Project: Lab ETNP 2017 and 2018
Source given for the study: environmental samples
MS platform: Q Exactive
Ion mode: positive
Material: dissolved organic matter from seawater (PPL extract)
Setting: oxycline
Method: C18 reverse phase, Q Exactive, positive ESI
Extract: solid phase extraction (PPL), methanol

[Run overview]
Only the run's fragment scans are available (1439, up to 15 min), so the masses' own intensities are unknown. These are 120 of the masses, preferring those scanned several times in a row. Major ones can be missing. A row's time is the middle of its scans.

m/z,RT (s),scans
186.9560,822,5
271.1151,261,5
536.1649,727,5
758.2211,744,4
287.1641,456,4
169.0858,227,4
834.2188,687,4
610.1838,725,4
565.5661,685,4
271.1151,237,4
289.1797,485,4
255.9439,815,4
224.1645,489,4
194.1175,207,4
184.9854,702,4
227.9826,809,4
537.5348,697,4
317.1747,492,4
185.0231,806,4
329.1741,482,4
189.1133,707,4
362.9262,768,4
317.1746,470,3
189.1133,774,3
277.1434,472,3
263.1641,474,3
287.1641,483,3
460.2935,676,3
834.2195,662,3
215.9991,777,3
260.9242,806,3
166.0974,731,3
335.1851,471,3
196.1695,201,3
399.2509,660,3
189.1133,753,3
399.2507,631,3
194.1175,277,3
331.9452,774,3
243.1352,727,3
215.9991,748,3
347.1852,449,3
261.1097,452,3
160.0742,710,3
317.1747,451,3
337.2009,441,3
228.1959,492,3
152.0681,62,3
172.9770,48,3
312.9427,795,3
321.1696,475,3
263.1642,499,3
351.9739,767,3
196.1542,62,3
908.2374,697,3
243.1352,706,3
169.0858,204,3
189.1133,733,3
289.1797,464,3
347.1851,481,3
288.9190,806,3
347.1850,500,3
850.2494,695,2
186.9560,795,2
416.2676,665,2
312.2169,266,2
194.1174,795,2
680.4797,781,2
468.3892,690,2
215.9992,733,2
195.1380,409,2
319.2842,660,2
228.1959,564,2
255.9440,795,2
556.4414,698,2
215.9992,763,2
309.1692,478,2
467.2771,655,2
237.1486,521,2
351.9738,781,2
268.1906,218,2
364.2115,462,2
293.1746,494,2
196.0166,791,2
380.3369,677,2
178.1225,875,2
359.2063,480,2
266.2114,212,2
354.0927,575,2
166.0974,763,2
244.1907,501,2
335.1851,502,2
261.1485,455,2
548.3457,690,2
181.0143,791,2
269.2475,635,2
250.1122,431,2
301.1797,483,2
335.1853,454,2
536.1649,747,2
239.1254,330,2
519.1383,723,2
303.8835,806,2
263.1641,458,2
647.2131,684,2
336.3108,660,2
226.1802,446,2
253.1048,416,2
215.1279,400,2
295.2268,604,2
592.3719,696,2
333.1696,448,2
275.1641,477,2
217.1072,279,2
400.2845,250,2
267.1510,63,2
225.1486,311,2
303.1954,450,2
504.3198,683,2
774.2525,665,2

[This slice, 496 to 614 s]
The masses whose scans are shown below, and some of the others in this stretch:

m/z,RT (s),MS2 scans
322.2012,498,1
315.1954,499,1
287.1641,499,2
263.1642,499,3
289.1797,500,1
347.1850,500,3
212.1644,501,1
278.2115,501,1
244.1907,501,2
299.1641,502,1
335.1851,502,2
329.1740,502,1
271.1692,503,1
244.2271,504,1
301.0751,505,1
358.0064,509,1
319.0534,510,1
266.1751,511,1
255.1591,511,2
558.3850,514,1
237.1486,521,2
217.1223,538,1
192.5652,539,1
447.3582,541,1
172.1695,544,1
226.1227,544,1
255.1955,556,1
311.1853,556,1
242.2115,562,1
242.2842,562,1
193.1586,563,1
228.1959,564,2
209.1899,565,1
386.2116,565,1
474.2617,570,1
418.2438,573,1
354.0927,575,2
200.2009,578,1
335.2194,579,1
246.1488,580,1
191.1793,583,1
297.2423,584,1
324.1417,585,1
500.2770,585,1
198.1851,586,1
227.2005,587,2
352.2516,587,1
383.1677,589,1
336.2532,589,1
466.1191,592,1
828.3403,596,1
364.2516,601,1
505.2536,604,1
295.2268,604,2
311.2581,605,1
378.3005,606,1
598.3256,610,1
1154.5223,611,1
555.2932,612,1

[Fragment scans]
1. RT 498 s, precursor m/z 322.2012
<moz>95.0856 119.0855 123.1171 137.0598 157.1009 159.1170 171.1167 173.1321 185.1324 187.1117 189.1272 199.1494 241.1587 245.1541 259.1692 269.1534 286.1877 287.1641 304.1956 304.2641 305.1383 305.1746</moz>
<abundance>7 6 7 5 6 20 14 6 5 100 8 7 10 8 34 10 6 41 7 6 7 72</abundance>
Likely formula C18H24O4 ([M+NH4]+, ion C18H28NO4+).
Annotated peaks:
- 95.0856: C7H11+
- 119.0855: C9H11+
- 123.1171: C9H15+ loss of C9H13NO4
- 137.0598: C8H9O2+ loss of C10H19NO2
- 157.1009: C12H13+ loss of C6H15NO4
- 159.1170: C12H15+ loss of C6H13NO4
- 171.1167: C13H15+ loss of C5H13NO4
- 173.1321: C13H17+ loss of C5H11NO4
- 185.1324: C14H17+ loss of C4H11NO4
- 187.1117: C13H15O+ loss of C5H13NO3
- 189.1272: C13H17O+ loss of C5H11NO3
- 241.1587: C17H21O+
- 245.1541: C16H21O2+ loss of C2H7NO2
- 259.1692: C17H23O2+ loss of CH5NO2
- 269.1534: C18H21O2+ loss of 2 H2O + NH3
- 287.1641: C18H23O3+ loss of H2O + NH3
- 305.1746: C18H25O4+ loss of NH3
Ranked candidates for C18H24O4 [M+NH4]+:
- C=C1CCC(C2CC(=O)OC2=O)C(=O)CCC2C1CC2(C)C: 0.14
- none of these: 0.86

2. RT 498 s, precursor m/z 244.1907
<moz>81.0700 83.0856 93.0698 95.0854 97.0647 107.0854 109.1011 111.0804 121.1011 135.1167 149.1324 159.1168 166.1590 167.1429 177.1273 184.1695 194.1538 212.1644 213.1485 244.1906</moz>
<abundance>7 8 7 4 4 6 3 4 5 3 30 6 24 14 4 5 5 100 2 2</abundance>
Ion formula C13H26NO3+; adduct and structure open.
Annotated peaks:
- 81.0700: C6H9+ loss of C7H17NO3
- 83.0856: C6H11+ loss of C7H15NO3
- 93.0698: C7H9+
- 97.0647: C6H9O+ loss of C7H17NO2
- 107.0854: C8H11+
- 111.0804: C7H11O+ loss of C6H15NO2
- 121.1011: C9H13+
- 149.1324: C11H17+
- 159.1168: C12H15+
- 166.1590: C11H20N+ loss of C2H6O3
- 167.1429: C11H19O+ loss of C2H7NO2
- 184.1695: C11H22NO+ loss of C2H4O2
- 194.1538: C12H20NO+
- 212.1644: C12H22NO2+ loss of CH4O
- 244.1906: C13H26NO3+ (precursor)

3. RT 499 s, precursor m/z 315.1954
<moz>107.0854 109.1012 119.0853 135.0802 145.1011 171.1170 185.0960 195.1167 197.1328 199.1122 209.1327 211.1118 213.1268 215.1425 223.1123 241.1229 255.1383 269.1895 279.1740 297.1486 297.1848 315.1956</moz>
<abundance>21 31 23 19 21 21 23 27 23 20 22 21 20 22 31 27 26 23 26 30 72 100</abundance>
Ion formula C20H27O3+; adduct and structure open.
Annotated peaks:
- 107.0854: C8H11+
- 109.1012: C8H13+
- 119.0853: C9H11+ loss of C11H16O3
- 135.0802: C9H11O+ loss of C11H16O2
- 145.1011: C11H13+ loss of C9H14O3
- 171.1170: C13H15+ loss of C7H12O3
- 185.0960: C13H13O+ loss of C7H14O2
- 195.1167: C15H15+ loss of C5H12O3
- 197.1328: C15H17+ loss of C5H10O3
- 199.1122: C14H15O+ loss of C6H12O2
- 209.1327: C16H17+ loss of C4H10O3
- 211.1118: C15H15O+ loss of C5H12O2
- 213.1268: C15H17O+ loss of C5H10O2
- 215.1425: C15H19O+ loss of C5H8O2
- 241.1229: C16H17O2+ loss of C4H10O
- 255.1383: C17H19O2+ loss of C3H8O
- 269.1895: C19H25O+ loss of CH2O2
- 279.1740: C20H23O+ loss of 2 H2O
- 297.1848: C20H25O2+ loss of H2O
- 315.1956: C20H27O3+ (precursor)

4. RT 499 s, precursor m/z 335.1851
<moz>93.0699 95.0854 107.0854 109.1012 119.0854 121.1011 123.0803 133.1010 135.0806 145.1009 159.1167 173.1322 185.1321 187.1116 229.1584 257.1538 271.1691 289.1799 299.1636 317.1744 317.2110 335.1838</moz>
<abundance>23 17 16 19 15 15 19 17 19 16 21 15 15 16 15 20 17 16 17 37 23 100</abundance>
Ion formula C19H27O5+; adduct and structure open.
Annotated peaks:
- 93.0699: C7H9+
- 95.0854: C7H11+
- 107.0854: C8H11+
- 109.1012: C8H13+
- 119.0854: C9H11+
- 121.1011: C9H13+
- 123.0803: C8H11O+
- 133.1010: C10H13+
- 135.0806: C9H11O+
- 145.1009: C11H13+ loss of C8H14O5
- 159.1167: C12H15+ loss of C7H12O5
- 173.1322: C13H17+ loss of C6H10O5
- 185.1321: C14H17+ loss of C5H10O5
- 187.1116: C13H15O+ loss of C6H12O4
- 229.1584: C16H21O+ loss of C3H6O4
- 257.1538: C17H21O2+ loss of C2H6O3
- 271.1691: C18H23O2+ loss of CH2O2 + H2O
- 289.1799: C18H25O3+ loss of CH2O2
- 299.1636: C19H23O3+ loss of 2 H2O
- 317.1744: C19H25O4+ loss of H2O
- 335.1838: C19H27O5+ (precursor)

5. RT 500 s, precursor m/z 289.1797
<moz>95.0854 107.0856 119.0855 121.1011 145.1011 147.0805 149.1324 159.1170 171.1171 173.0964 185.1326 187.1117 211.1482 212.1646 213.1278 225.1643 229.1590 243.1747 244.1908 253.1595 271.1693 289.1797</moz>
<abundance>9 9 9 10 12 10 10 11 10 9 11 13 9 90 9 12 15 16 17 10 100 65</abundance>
Ion formula C18H25O3+; adduct and structure open.
Annotated peaks:
- 95.0854: C7H11+ loss of C11H14O3
- 107.0856: C8H11+ loss of C10H14O3
- 119.0855: C9H11+ loss of C9H14O3
- 121.1011: C9H13+ loss of C9H12O3
- 145.1011: C11H13+ loss of C7H12O3
- 147.0805: C10H11O+ loss of C8H14O2
- 149.1324: C11H17+ loss of C7H8O3
- 159.1170: C12H15+ loss of C6H10O3
- 171.1171: C13H15+ loss of C5H10O3
- 173.0964: C12H13O+ loss of C6H12O2
- 185.1326: C14H17+ loss of C4H8O3
- 187.1117: C13H15O+ loss of C5H10O2
- 211.1482: C16H19+ loss of C2H6O3
- 213.1278: C15H17O+ loss of C3H8O2
- 225.1643: C17H21+ loss of CH2O2 + H2O
- 229.1590: C16H21O+ loss of C2H4O2
- 243.1747: C17H23O+ loss of CH2O2
- 253.1595: C18H21O+ loss of 2 H2O
- 271.1693: C18H23O2+ loss of H2O
- 289.1797: C18H25O3+ (precursor)

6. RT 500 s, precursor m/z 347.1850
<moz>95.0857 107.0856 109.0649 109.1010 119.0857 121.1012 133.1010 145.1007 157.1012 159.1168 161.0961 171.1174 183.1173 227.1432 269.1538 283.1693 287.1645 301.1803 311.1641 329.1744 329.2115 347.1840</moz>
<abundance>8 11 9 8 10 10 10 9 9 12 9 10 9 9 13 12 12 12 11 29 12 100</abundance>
Ion formula C20H27O5+; adduct and structure open.
Annotated peaks:
- 95.0857: C7H11+
- 107.0856: C8H11+
- 109.0649: C7H9O+
- 109.1010: C8H13+
- 119.0857: C9H11+
- 121.1012: C9H13+
- 133.1010: C10H13+
- 145.1007: C11H13+
- 157.1012: C12H13+ loss of C8H14O5
- 159.1168: C12H15+ loss of C8H12O5
- 161.0961: C11H13O+ loss of C9H14O4
- 171.1174: C13H15+ loss of C7H12O5
- 183.1173: C14H15+ loss of C6H12O5
- 227.1432: C16H19O+ loss of C4H8O4
- 269.1538: C18H21O2+ loss of C2H6O3
- 283.1693: C19H23O2+ loss of CH2O2 + H2O
- 287.1645: C18H23O3+ loss of C2H4O2
- 301.1803: C19H25O3+ loss of CH2O2
- 311.1641: C20H23O3+ loss of 2 H2O
- 329.1744: C20H25O4+ loss of H2O
- 347.1840: C20H27O5+ (precursor)

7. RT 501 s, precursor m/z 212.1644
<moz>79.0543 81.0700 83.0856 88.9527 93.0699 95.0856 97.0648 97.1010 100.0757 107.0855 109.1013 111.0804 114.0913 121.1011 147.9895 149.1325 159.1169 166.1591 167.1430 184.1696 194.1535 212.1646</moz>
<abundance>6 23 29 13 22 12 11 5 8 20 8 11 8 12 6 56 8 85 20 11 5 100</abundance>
Ion formula C12H22NO2+; adduct and structure open.
Annotated peaks:
- 79.0543: C6H7+ loss of C6H15NO2
- 81.0700: C6H9+ loss of C6H13NO2
- 83.0856: C6H11+ loss of C6H11NO2
- 93.0699: C7H9+ loss of C5H13NO2
- 95.0856: C7H11+ loss of C5H11NO2
- 97.0648: C6H9O+ loss of C6H13NO
- 97.1010: C7H13+ loss of C5H9NO2
- 100.0757: C5H10NO+ loss of C7H12O
- 107.0855: C8H11+ loss of C4H11NO2
- 109.1013: C8H13+ loss of C4H9NO2
- 111.0804: C7H11O+ loss of C5H11NO
- 114.0913: C6H12NO+ loss of C6H10O
- 121.1011: C9H13+ loss of C3H9NO2
- 149.1325: C11H17+ loss of CH5NO2
- 159.1169: C12H15+ loss of 2 H2O + NH3
- 166.1591: C11H20N+ loss of CH2O2
- 167.1430: C11H19O+ loss of CH3NO
- 184.1696: C11H22NO+ loss of CO
- 194.1535: C12H20NO+ loss of H2O
- 212.1646: C12H22NO2+ (precursor)

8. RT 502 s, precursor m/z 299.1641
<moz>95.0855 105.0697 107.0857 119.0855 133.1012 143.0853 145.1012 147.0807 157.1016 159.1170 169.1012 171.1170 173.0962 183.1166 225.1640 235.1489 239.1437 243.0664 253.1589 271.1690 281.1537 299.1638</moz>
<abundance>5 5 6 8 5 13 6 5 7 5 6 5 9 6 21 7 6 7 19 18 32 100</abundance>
Ion formula C19H23O3+; adduct and structure open.
Annotated peaks:
- 95.0855: C7H11+
- 105.0697: C8H9+ loss of C11H14O3
- 107.0857: C8H11+ loss of C11H12O3
- 119.0855: C9H11+ loss of C10H12O3
- 133.1012: C10H13+ loss of C9H10O3
- 143.0853: C11H11+ loss of C8H12O3
- 145.1012: C11H13+ loss of C8H10O3
- 147.0807: C10H11O+ loss of C9H12O2
- 157.1016: C12H13+ loss of C7H10O3
- 159.1170: C12H15+ loss of C7H8O3
- 169.1012: C13H13+ loss of C6H10O3
- 171.1170: C13H15+ loss of C6H8O3
- 173.0962: C12H13O+ loss of C7H10O2
- 183.1166: C14H15+ loss of C5H8O3
- 225.1640: C17H21+ loss of C2H2O3
- 235.1489: C18H19+ loss of CH2O2 + H2O
- 239.1437: C17H19O+ loss of C2H4O2
- 253.1589: C18H21O+ loss of CH2O2
- 271.1690: C18H23O2+ loss of CO
- 281.1537: C19H21O2+ loss of H2O
- 299.1638: C19H23O3+ (precursor)

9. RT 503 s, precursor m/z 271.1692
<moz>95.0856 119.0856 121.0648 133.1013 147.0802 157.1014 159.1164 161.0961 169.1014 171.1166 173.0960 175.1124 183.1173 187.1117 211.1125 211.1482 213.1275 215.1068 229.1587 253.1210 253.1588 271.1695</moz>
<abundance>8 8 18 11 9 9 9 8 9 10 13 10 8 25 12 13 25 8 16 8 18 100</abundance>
Ion formula C18H23O2+; adduct and structure open.
Annotated peaks:
- 95.0856: C7H11+ loss of C11H12O2
- 119.0856: C9H11+ loss of C9H12O2
- 121.0648: C8H9O+ loss of C10H14O
- 133.1013: C10H13+ loss of C8H10O2
- 147.0802: C10H11O+ loss of C8H12O
- 157.1014: C12H13+ loss of C6H10O2
- 159.1164: C12H15+ loss of C6H8O2
- 161.0961: C11H13O+ loss of C7H10O
- 169.1014: C13H13+ loss of C5H10O2
- 171.1166: C13H15+ loss of C5H8O2
- 173.0960: C12H13O+ loss of C6H10O
- 175.1124: C12H15O+ loss of C6H8O
- 183.1173: C14H15+ loss of C4H8O2
- 187.1117: C13H15O+ loss of C5H8O
- 211.1125: C15H15O+ loss of C3H8O
- 211.1482: C16H19+ loss of C2H4O2
- 213.1275: C15H17O+ loss of C3H6O
- 215.1068: C14H15O2+ loss of C4H8
- 229.1587: C16H21O+ loss of C2H2O
- 253.1588: C18H21O+ loss of H2O
- 271.1695: C18H23O2+ (precursor)

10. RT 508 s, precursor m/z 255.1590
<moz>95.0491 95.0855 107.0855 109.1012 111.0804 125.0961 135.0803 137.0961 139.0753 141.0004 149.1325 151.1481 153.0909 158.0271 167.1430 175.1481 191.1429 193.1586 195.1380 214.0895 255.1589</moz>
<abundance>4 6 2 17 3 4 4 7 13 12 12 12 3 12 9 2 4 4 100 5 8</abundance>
Likely formula C14H22O4 ([M+H]+, ion C14H23O4+).
Annotated peaks:
- 95.0491: C6H7O+ loss of C8H16O3
- 95.0855: C7H11+ loss of C7H12O4
- 109.1012: C8H13+ loss of C6H10O4
- 125.0961: C8H13O+ loss of C6H10O3
- 135.0803: C9H11O+ loss of C5H12O3
- 137.0961: C9H13O+ loss of C5H10O3
- 139.0753: C8H11O2+ loss of C6H12O2
- 149.1325: C11H17+ loss of C3H6O4
- 151.1481: C11H19+ loss of C3H4O4
- 167.1430: C11H19O+ loss of C3H4O3
- 191.1429: C13H19O+ loss of CH2O2 + H2O
- 195.1380: C12H19O2+ loss of C2H4O2
- 255.1589: C14H23O4+ (precursor)

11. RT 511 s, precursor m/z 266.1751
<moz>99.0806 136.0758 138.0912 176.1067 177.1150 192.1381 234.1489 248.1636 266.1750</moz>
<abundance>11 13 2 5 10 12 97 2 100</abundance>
Ion formula C15H24NO3+; adduct and structure open.
Annotated peaks:
- 99.0806: C6H11O+ loss of C9H13NO2
- 136.0758: C8H10NO+ loss of C7H14O2
- 176.1067: C11H14NO+ loss of C4H10O2
- 192.1381: C12H18NO+ loss of C3H6O2
- 234.1489: C14H20NO2+ loss of CH4O
- 266.1750: C15H24NO3+ (precursor)

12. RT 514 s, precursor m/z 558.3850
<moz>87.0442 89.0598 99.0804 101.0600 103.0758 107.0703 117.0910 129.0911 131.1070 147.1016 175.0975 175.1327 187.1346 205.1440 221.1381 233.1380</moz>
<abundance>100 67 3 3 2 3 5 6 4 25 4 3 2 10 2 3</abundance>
Likely formula C26H52O11 ([M+NH4]+, ion C26H56NO11+).
Annotated peaks:
- 87.0442: C4H7O2+
- 89.0598: C4H9O2+
- 117.0910: C6H13O2+
- 129.0911: C7H13O2+
- 147.1016: C7H15O3+
- 205.1440: C10H21O4+

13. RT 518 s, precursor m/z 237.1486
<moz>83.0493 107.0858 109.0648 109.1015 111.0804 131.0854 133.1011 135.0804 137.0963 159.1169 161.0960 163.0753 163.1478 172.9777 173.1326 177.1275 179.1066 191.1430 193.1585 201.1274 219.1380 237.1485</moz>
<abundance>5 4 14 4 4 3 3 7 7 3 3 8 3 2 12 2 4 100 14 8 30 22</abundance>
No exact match. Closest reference: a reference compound, CC(C(=O)O)=C1CCC2(C)CCC(O)C(C)C2C1=O ([M+H]+ 267.1591), shifted by -30.0106 (-CH2O). That gives C14H20O3 ([M+H]+). The scaffold is a hypothesis.
Annotated peaks:
- 83.0493: C5H7O+ loss of C9H14O2
- 107.0858: C8H11+ loss of C6H10O3
- 109.0648: C7H9O+ loss of C7H12O2
- 109.1015: C8H13+ loss of C6H8O3
- 111.0804: C7H11O+ loss of C7H10O2
- 131.0854: C10H11+ loss of C4H10O3
- 133.1011: C10H13+ loss of C4H8O3
- 137.0963: C9H13O+ loss of C5H8O2
- 159.1169: C12H15+ loss of C2H6O3
- 161.0960: C11H13O+ loss of C3H8O2
- 163.1478: C12H19+ loss of C2H2O3
- 173.1326: C13H17+ loss of CH2O2 + H2O
- 177.1275: C12H17O+ loss of C2H4O2
- 191.1430: C13H19O+ loss of CH2O2
- 193.1585: C13H21O+ loss of CO2
- 201.1274: C14H17O+ loss of 2 H2O
- 219.1380: C14H19O2+ loss of H2O
- 237.1485: C14H21O3+ (precursor)

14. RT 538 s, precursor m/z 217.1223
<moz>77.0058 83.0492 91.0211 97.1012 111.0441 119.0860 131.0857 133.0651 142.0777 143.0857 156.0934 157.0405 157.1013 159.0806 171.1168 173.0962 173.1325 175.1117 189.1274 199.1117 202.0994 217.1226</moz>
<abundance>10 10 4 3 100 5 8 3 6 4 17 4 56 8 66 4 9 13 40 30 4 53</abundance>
Ion formula C14H17O2+; adduct and structure open.
Annotated peaks:
- 83.0492: C5H7O+ loss of C9H10O
- 111.0441: C6H7O2+ loss of C8H10
- 119.0860: C9H11+ loss of C5H6O2
- 131.0857: C10H11+ loss of C4H6O2
- 156.0934: C12H12+•
- 157.1013: C12H13+ loss of C2H4O2
- 159.0806: C11H11O+ loss of C3H6O
- 171.1168: C13H15+ loss of CH2O2
- 173.1325: C13H17+ loss of CO2
- 175.1117: C12H15O+ loss of C2H2O
- 189.1274: C13H17O+ loss of CO
- 199.1117: C14H15O+ loss of H2O
- 217.1226: C14H17O2+ (precursor)

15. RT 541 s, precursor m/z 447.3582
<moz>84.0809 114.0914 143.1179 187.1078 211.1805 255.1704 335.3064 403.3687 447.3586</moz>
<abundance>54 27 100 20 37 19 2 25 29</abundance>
Ion formula C27H47N2O3+; adduct and structure open.
Annotated peaks:
- 84.0809: C5H10N+
- 114.0914: C6H12NO+
- 143.1179: C7H15N2O+
- 187.1078: C8H15N2O3+
- 211.1805: C12H23N2O+
- 255.1704: C13H23N2O3+ loss of C14H24
- 403.3687: C26H47N2O+ loss of CO2
- 447.3586: C27H47N2O3+ (precursor)

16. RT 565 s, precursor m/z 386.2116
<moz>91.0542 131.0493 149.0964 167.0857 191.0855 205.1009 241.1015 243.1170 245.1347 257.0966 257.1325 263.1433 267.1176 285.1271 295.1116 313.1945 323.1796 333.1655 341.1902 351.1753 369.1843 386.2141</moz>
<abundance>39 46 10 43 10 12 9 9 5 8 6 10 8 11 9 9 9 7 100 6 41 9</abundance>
Tentative composition C26H28NO2+.
Annotated peaks:
- 91.0542: C7H7+
- 131.0493: C9H7O+
- 149.0964: C10H13O+
- 167.0857: C13H11+
- 191.0855: C15H11+ loss of C11H17NO2
- 205.1009: C16H13+ loss of C10H15NO2
- 241.1015: C19H13+ loss of C7H15NO2
- 243.1170: C19H15+ loss of C7H13NO2
- 257.0966: C19H13O+ loss of C7H15NO
- 257.1325: C20H17+ loss of C6H11NO2
- 263.1433: C19H19O+ loss of C7H9NO
- 267.1176: C21H15+ loss of C5H13NO2
- 285.1271: C21H17O+ loss of C5H11NO
- 313.1945: C24H25+ loss of C2H3NO2
- 323.1796: C25H23+ loss of CH5NO2
- 341.1902: C25H25O+ loss of CH3NO
- 351.1753: C26H23O+ loss of H2O + NH3
- 369.1843: C26H25O2+ loss of NH3
- 386.2141: C26H28NO2+ (precursor)

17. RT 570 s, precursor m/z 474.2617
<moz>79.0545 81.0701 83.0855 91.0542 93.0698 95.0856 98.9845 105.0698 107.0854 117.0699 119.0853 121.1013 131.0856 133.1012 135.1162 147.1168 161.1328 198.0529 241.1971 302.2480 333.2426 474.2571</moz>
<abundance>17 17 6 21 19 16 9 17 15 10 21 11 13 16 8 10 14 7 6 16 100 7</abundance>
lysophosphatidylethanolamine; LPE 18:4; C23H40NO7P; [M+H]+.
Annotated peaks:
- 79.0545: C6H7+
- 81.0701: C6H9+
- 83.0855: C6H11+
- 91.0542: C7H7+
- 93.0698: C7H9+
- 95.0856: C7H11+
- 98.9845: H4O4P+
- 105.0698: C8H9+
- 107.0854: C8H11+
- 117.0699: C9H9+
- 119.0853: C9H11+
- 121.1013: C9H13+
- 131.0856: C10H11+
- 133.1012: C10H13+
- 135.1162: C10H15+
- 147.1168: C11H15+
- 161.1328: C12H17+
- 198.0529: C5H13NO5P+
- 302.2480: C20H32NO+ loss of C3H9O6P
- 333.2426: C21H33O3+ loss of C2H8NO4P
- 474.2571: C23H41NO7P+ (precursor)

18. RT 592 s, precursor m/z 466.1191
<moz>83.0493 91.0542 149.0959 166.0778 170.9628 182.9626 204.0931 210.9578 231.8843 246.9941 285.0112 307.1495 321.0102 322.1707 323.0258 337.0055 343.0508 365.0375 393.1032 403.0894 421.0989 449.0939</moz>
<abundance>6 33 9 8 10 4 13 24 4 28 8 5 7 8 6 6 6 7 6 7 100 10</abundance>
Tentative composition C21H25ClN3O5S+.
Annotated peaks:
- 83.0493: C5H7O+
- 91.0542: C7H7+
- 149.0959: C10H13O+
- 170.9628: C2H4ClN2O3S+
- 210.9578: C4H4ClN2O4S+
- 321.0102: C14H10ClN2O3S+ loss of C7H15NO2
- 323.0258: C14H12ClN2O3S+ loss of C7H13NO2
- 337.0055: C14H10ClN2O4S+ loss of C7H15NO
- 343.0508: C14H16ClN2O4S+ loss of C7H9NO
- 393.1032: C19H22ClN2O3S+ loss of C2H3NO2
- 403.0894: C20H20ClN2O3S+ loss of CH5NO2
- 421.0989: C20H22ClN2O4S+ loss of CH3NO
- 449.0939: C21H22ClN2O5S+ loss of NH3
Ranked candidates for C21H24ClN3O5S [M+H]+:
- NC(=O)C1CCN(C(=O)COc2ccc(S(=O)(=O)NCc3ccccc3)cc2Cl)CC1: 0.18
- none of these: 0.82

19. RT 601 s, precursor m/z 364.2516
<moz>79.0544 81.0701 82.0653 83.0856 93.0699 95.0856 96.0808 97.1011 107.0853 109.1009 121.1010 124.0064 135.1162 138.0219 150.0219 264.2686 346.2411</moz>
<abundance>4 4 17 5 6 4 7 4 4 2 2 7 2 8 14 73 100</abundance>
Likely formula C18H37NO4S ([M+H]+, ion C18H38NO4S+).
Annotated peaks:
- 81.0701: C6H9+
- 82.0653: C5H8N+
- 83.0856: C6H11+
- 93.0699: C7H9+
- 95.0856: C7H11+
- 96.0808: C6H10N+
- 124.0064: C2H6NO3S+
- 138.0219: C3H8NO3S+
- 150.0219: C4H8NO3S+
- 264.2686: C18H34N+
- 346.2411: C18H36NO3S+ loss of H2O
Ranked candidates for C18H37NO4S [M+H]+:
- CCCCCCCCCCCCCC=CC(O)C(N)CS(=O)(=O)O (in silico): 0.20
- none of these: 0.80

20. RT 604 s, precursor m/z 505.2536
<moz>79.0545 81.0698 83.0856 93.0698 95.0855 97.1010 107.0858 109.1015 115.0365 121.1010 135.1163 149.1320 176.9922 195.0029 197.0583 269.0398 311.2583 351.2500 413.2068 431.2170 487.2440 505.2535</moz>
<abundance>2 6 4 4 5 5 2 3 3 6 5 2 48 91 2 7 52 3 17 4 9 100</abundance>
[M+Na]+ of LPG 16:1, C22H43O9P.
Annotated peaks:
- 81.0698: C6H9+
- 83.0856: C6H11+
- 93.0698: C7H9+
- 95.0855: C7H11+
- 97.1010: C7H13+
- 121.1010: C9H13+
- 135.1163: C10H15+
- 176.9922: C3H7NaO5P+
- 195.0029: C3H9NaO6P+
- 311.2583: C19H35O3+ loss of C3H8NaO6P
- 413.2068: C19H35NaO6P+ loss of C3H8O3
- 431.2170: C19H37NaO7P+ loss of C3H6O2
- 487.2440: C22H41NaO8P+ loss of H2O
- 505.2535: C22H43NaO9P+ (precursor)

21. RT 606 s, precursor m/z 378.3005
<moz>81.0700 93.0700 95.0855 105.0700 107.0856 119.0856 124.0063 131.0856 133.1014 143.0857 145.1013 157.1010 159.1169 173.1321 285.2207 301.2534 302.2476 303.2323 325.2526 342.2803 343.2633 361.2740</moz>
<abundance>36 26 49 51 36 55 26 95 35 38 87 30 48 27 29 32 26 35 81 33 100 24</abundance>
Ion formula C23H40NO3+; adduct and structure open.
Annotated peaks:
- 81.0700: C6H9+
- 93.0700: C7H9+
- 95.0855: C7H11+
- 105.0700: C8H9+
- 107.0856: C8H11+
- 119.0856: C9H11+
- 131.0856: C10H11+
- 133.1014: C10H13+
- 143.0857: C11H11+
- 145.1013: C11H13+
- 157.1010: C12H13+
- 159.1169: C12H15+
- 173.1321: C13H17+
- 285.2207: C20H29O+
- 301.2534: C21H33O+ loss of C2H7NO2
- 302.2476: C20H32NO+ loss of C3H8O2
- 303.2323: C20H31O2+ loss of C3H9NO
- 325.2526: C23H33O+ loss of 2 H2O + NH3
- 342.2803: C23H36NO+ loss of 2 H2O
- 343.2633: C23H35O2+ loss of H2O + NH3
- 361.2740: C23H37O3+ loss of NH3

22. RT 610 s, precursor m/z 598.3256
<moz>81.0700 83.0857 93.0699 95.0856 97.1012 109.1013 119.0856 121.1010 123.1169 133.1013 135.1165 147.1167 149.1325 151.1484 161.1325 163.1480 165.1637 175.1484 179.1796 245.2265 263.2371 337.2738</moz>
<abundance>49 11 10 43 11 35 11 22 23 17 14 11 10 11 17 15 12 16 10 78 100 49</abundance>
A weak lead: SQMG 18:2, C27H48O11S, [M+NH4]+.
Annotated peaks:
- 81.0700: C6H9+
- 83.0857: C6H11+
- 93.0699: C7H9+
- 95.0856: C7H11+
- 97.1012: C7H13+
- 109.1013: C8H13+
- 119.0856: C9H11+
- 121.1010: C9H13+
- 123.1169: C9H15+
- 133.1013: C10H13+
- 135.1165: C10H15+
- 147.1167: C11H15+
- 149.1325: C11H17+
- 151.1484: C11H19+
- 161.1325: C12H17+
- 163.1480: C12H19+
- 165.1637: C12H21+
- 175.1484: C13H19+
- 179.1796: C13H23+
- 245.2265: C18H29+
- 263.2371: C18H31O+
- 337.2738: C21H37O3+

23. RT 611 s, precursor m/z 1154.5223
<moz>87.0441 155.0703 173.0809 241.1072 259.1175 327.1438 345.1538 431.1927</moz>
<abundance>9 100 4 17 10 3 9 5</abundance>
Likely formula C52H80O27 ([M+NH4]+, ion C52H84NO27+).
Annotated peaks:
- 87.0441: C4H7O2+
- 155.0703: C8H11O3+
- 173.0809: C8H13O4+
- 241.1072: C12H17O5+
- 259.1175: C12H19O6+
- 345.1538: C16H25O8+
- 431.1927: C20H31O10+
Ranked candidates for C52H80O27 [M+NH4]+:
- CC(O)CC(=O)OC(C)CC(=O)OC(C)CC(=O)OC(C)CC(=O)OC(C)CC(=O)OC(C)CC(=O)OC(C)CC(=O)OC(C)CC(=O)OC(C)CC(=O)OC(C)CC(=O)OC(C)CC(=O)OC(C)CC(=O)OC(C)CC(=O)O (in silico): 0.19
- none of these: 0.81

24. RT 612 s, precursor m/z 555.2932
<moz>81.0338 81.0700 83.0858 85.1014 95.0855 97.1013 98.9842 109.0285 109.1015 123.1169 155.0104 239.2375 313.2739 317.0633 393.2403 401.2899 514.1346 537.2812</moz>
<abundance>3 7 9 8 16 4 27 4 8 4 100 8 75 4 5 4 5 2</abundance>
Likely the lipid LPI 16:0 (C25H49O12P, [M+H-H2O]+).
Annotated peaks:
- 81.0700: C6H9+
- 83.0858: C6H11+
- 85.1014: C6H13+
- 95.0855: C7H11+
- 98.9842: H4O4P+
- 109.0285: C6H5O2+
- 109.1015: C8H13+
- 123.1169: C9H15+
- 155.0104: C3H8O5P+
- 239.2375: C16H31O+
- 313.2739: C19H37O3+
- 393.2403: C19H38O6P+ loss of C6H10O5

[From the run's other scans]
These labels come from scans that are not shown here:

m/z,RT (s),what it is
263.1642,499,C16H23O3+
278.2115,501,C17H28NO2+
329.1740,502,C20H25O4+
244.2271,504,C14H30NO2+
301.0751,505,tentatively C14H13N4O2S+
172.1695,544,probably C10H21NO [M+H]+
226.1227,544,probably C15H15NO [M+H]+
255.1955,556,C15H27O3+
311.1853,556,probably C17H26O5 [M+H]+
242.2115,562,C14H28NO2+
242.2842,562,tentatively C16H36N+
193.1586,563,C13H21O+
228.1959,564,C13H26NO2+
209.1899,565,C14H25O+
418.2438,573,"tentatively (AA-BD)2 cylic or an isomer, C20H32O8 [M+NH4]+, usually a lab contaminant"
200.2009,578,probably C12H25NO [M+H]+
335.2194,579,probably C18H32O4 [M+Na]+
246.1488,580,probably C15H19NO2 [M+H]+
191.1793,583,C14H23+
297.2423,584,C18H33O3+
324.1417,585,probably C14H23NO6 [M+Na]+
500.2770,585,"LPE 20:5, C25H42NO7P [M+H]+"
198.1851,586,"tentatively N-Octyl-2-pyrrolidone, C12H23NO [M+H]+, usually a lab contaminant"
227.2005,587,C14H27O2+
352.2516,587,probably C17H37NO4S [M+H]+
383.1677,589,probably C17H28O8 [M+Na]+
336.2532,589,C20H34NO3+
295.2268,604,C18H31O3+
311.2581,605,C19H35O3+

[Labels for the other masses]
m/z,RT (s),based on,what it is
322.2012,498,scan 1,probably C18H24O4 [M+NH4]+
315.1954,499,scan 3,C20H27O3+
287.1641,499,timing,probably [M+H-H2O]+ of the molecule that gives 322.2012 (C18H24O4)
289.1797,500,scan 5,C18H25O3+
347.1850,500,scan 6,C20H27O5+
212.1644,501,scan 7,C12H22NO2+
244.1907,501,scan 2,C13H26NO3+
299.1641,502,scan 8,C19H23O3+
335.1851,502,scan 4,C19H27O5+
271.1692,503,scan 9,C18H23O2+
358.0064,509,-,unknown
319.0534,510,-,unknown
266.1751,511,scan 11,C15H24NO3+
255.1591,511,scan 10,probably C14H22O4 [M+H]+
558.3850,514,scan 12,probably C26H52O11 [M+NH4]+
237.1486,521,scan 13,probably C14H20O3 [M+H]+
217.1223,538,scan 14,C14H17O2+
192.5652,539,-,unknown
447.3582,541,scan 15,C27H47N2O3+
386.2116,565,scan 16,tentatively C26H28NO2+
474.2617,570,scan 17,"LPE 18:4, C23H40NO7P [M+H]+"
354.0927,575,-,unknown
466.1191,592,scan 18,tentatively C21H25ClN3O5S+
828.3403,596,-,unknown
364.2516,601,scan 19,probably C18H37NO4S [M+H]+
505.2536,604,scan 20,"LPG 16:1, C22H43O9P [M+Na]+"
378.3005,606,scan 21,C23H40NO3+
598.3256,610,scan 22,"tentatively SQMG 18:2, C27H48O11S [M+NH4]+"
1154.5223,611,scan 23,probably C52H80O27 [M+NH4]+
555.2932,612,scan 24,"likely LPI 16:0, C25H49O12P [M+H-H2O]+"

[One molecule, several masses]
- At 498 s, 2 masses probably come from one molecule, C18H24O4: 322.2012 [M+NH4]+ and 287.1641 [M+H-H2O]+.